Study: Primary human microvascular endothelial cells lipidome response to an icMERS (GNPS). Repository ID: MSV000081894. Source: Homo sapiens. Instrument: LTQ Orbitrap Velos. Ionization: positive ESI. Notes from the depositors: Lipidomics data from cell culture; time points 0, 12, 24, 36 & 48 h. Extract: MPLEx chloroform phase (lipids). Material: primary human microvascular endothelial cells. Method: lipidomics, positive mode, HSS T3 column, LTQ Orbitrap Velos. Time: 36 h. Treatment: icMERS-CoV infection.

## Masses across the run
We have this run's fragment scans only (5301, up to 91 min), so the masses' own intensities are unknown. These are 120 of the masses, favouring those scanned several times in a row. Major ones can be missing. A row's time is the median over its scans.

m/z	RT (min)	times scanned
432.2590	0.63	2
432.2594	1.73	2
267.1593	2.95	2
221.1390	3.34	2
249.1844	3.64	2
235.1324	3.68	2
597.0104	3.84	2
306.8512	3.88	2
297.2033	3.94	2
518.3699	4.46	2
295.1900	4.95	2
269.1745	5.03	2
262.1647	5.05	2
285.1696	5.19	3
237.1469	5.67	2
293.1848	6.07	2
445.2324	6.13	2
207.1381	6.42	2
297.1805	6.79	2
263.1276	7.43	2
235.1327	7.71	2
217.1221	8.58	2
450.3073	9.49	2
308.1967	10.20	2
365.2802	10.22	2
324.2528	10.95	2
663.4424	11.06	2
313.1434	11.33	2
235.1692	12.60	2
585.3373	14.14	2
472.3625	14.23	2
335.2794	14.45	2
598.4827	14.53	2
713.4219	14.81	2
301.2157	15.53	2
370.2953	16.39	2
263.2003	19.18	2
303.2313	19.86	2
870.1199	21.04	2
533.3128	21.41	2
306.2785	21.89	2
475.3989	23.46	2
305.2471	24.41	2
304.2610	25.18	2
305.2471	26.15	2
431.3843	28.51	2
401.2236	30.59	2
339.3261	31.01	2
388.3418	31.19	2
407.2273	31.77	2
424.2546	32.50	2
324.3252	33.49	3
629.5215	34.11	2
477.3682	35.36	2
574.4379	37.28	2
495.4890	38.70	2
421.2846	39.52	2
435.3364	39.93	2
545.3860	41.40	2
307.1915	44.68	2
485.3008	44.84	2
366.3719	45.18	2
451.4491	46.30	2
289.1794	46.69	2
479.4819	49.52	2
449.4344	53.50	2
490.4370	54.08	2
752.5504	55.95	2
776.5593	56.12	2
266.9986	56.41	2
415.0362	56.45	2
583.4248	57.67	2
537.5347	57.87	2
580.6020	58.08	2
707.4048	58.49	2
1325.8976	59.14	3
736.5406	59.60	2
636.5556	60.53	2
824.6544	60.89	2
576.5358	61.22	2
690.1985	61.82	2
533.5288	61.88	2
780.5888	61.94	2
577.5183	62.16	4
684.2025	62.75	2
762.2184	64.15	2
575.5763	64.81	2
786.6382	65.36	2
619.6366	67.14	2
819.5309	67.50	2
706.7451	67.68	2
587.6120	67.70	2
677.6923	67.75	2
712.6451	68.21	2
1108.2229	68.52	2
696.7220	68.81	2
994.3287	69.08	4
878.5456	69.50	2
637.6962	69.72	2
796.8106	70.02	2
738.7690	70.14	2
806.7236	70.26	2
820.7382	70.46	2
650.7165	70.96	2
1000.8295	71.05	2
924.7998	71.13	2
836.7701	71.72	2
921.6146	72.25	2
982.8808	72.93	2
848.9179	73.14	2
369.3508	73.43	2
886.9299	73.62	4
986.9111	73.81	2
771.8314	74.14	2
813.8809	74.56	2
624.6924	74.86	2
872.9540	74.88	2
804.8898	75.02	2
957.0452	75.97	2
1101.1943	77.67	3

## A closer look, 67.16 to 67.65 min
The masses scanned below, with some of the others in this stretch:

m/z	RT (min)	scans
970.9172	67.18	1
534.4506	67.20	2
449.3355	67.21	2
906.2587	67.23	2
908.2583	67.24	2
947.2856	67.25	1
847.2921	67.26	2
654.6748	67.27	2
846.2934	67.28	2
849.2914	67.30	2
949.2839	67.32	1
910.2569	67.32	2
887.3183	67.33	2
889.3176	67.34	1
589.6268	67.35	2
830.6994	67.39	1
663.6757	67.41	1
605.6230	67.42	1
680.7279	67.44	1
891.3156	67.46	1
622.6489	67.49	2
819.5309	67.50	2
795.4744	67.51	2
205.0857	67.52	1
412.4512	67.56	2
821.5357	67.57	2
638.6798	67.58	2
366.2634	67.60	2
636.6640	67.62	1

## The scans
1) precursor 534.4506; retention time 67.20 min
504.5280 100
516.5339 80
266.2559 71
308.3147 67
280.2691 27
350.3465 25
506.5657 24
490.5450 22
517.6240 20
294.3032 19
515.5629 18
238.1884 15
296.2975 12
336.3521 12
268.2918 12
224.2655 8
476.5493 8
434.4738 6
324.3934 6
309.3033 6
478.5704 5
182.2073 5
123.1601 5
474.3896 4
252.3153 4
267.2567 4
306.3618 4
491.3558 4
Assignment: Ion formula probably C33H60NO4+. This scan alone may not settle the call.

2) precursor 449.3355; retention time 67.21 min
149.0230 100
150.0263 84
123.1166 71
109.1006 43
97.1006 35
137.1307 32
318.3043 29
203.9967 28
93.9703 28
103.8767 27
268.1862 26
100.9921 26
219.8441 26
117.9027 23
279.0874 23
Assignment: By mass alone: 123.1166 C9H15+, 109.1006 C8H13+, 97.1006 C7H13+. No formula scored well. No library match.

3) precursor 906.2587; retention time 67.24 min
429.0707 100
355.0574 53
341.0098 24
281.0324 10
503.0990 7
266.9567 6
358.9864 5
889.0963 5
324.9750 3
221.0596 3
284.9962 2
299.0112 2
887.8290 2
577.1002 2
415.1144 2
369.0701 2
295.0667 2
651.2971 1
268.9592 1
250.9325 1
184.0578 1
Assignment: Likely siloxane background ion. This scan alone may not settle the call. Confidence 0.93.

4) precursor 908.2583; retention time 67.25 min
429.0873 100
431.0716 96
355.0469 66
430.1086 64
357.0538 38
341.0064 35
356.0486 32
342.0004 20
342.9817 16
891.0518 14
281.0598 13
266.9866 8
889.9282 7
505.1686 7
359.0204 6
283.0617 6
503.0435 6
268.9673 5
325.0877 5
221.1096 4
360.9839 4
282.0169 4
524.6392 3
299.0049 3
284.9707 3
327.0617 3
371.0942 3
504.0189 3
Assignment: Likely siloxane background ion. This scan alone may not settle the call. Confidence 0.93.

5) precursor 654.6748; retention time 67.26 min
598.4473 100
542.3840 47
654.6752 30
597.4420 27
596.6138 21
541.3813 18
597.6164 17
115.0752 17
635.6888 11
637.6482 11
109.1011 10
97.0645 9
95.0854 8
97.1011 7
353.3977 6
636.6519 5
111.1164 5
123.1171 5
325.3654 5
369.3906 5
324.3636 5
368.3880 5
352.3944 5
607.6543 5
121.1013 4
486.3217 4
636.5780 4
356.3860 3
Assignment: Ion formula probably C42H88NO3+. This scan alone may not settle the call.

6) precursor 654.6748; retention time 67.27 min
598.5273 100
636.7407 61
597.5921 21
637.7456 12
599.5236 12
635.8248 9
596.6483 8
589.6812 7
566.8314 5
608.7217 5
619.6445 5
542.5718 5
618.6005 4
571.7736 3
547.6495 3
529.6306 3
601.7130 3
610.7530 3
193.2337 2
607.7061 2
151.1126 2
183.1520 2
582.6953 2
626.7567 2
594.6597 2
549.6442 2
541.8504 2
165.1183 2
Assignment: Likely inorganic or metal-containing ion. Confidence 0.65.

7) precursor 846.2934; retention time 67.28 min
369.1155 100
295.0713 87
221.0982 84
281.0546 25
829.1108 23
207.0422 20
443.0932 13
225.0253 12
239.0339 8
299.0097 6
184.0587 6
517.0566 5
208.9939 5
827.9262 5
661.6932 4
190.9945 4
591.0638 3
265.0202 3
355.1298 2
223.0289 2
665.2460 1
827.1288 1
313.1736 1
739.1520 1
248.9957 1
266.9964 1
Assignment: Likely siloxane background ion. This scan alone may not settle the call. Confidence 0.93.

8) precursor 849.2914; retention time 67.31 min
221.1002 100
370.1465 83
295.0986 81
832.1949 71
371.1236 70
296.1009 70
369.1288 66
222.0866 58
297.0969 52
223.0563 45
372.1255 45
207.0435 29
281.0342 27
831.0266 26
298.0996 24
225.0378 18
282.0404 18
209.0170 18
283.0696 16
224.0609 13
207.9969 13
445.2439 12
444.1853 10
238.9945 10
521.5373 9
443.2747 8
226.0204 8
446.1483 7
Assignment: Likely siloxane background ion. This scan alone may not settle the call. Confidence 0.93.

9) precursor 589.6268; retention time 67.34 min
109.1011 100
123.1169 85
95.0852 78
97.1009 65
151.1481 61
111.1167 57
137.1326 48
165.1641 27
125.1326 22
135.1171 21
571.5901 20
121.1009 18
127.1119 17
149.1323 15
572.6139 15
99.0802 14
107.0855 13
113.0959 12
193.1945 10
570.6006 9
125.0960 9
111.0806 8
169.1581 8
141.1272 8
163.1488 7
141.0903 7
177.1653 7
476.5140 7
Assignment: Formula candidates: C41H81O+, score 0.81. The first would be C41H80O as [M+H]+. Assuming C41H81O+: assigned product ions: 193.1945 C14H25+, 169.1581 C11H21O+, 165.1641 C12H21+, 163.1488 C12H19+, 151.1481 C11H19+, 149.1323 C11H17+, 141.1272 C9H17O+, 137.1326 C10H17+, 135.1171 C10H15+, 127.1119 C8H15O+, 125.1326 C9H17+, 125.0960 C8H13O+, 123.1169 C9H15+, 121.1009 C9H13+, 113.0959 C7H13O+, 111.1167 C8H15+, 111.0806 C7H11O+, 109.1011 C8H13+, 107.0855 C8H11+, 99.0802 C6H11O+, 97.1009 C7H13+, 95.0852 C7H11+. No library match.

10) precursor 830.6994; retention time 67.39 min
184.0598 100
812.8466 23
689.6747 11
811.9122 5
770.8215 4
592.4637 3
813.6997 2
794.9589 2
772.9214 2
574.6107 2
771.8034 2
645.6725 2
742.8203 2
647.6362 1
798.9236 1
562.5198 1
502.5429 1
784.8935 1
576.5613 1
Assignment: A weak lead: PC O-40:1, C48H96NO7P, [M+H]+. Confidence 0.60.
Peak formulas, by exact mass:
- 184.0598 C8H10NO4+

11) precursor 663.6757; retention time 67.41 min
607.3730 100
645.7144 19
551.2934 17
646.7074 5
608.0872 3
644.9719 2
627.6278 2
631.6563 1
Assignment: Ion formula probably C43H87N2O2+. Another ion of the same compound would help confirm this. Some main peaks are unassigned, so the spectrum may be mixed.

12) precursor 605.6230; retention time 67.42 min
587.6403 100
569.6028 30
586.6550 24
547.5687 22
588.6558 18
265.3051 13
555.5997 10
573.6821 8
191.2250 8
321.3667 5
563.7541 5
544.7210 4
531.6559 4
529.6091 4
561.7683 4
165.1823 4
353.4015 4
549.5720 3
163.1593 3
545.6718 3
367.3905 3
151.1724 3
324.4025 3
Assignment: Likely inorganic or metal-containing ion. Confidence 0.65.

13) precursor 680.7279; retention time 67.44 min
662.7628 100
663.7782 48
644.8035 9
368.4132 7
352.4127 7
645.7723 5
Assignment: Likely inorganic or metal-containing ion. This scan alone may not settle the call. Confidence 0.78.

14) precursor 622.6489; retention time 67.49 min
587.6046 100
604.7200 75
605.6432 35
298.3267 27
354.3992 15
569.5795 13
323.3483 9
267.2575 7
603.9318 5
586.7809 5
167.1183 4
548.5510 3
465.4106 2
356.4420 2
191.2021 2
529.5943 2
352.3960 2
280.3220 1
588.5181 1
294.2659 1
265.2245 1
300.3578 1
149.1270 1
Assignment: Ion formula C41H84NO2+; adduct and structure open. This scan alone may not settle the call.

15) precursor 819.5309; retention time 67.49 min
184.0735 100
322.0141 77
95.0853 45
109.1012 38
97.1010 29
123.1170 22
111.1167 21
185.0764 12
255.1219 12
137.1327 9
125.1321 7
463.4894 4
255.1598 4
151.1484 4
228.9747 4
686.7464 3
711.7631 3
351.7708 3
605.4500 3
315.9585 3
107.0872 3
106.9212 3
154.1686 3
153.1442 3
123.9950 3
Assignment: By mass alone: 137.1327 C10H17+, 125.1321 C9H17+, 123.1170 C9H15+, 111.1167 C8H15+, 109.1012 C8H13+, 97.1010 C7H13+, 95.0853 C7H11+. No formula scored well. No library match.

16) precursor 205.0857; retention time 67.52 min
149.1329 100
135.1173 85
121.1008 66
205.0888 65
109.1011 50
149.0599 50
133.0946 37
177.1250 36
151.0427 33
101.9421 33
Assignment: Ion formula probably C12H13O3+. This scan alone may not settle the call.

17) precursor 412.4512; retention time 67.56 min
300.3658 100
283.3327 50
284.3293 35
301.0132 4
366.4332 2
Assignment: Ion formula C27H58NO+; adduct and structure open. This scan alone may not settle the call. Some main peaks are unassigned, so the spectrum may be mixed.

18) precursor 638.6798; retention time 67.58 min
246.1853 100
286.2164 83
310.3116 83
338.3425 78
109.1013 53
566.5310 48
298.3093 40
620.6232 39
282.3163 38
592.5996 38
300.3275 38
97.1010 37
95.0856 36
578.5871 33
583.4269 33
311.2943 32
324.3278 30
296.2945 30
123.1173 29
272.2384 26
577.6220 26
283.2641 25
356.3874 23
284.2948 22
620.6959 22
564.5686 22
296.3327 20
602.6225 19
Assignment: Ion formula probably C42H88NO2+. This scan alone may not settle the call.

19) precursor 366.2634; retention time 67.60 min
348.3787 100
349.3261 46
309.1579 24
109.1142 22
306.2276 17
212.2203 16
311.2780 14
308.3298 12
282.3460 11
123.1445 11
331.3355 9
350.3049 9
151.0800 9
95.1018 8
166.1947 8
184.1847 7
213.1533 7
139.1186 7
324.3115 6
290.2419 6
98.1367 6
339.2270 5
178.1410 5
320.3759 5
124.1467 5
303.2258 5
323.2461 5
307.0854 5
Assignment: Ion formula probably C21H36NO4+.

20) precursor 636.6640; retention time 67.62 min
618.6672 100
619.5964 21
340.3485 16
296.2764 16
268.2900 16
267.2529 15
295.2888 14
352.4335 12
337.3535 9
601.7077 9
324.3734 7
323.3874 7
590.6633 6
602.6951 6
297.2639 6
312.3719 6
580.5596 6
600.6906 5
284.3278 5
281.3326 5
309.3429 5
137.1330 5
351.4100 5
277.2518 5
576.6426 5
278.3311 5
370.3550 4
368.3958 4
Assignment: Ion formula probably C42H86NO2+.

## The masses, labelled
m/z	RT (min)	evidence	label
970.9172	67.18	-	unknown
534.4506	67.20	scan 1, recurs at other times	tentatively C33H60NO4+ (perhaps background, or a peak's tail)
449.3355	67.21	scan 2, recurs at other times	unknown (perhaps background, or a peak's tail)
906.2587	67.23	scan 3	probably a siloxane background ion
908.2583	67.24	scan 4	probably a siloxane background ion
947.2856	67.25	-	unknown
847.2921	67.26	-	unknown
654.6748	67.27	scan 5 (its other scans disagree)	tentatively C42H88NO3+
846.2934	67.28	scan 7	probably a siloxane background ion
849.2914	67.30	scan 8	probably a siloxane background ion
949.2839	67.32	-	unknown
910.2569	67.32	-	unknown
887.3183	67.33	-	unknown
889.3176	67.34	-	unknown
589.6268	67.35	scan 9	unknown
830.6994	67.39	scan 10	tentatively PC O-40:1, C48H96NO7P [M+H]+
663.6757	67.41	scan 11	tentatively C43H87N2O2+ (the spectrum may be mixed)
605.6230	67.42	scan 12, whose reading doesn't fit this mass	unknown
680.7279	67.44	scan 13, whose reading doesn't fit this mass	unknown
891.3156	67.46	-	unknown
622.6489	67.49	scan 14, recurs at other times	probably C41H84NO2+ (perhaps background, or a peak's tail)
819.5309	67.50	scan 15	unknown
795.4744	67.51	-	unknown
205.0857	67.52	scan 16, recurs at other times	tentatively C12H13O3+ (perhaps background, or a peak's tail)
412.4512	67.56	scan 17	probably C27H58NO+ (the spectrum may be mixed)
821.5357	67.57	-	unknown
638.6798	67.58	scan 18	tentatively C42H88NO2+
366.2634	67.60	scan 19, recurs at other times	tentatively C21H36NO4+ (perhaps background, or a peak's tail)
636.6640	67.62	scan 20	tentatively C42H86NO2+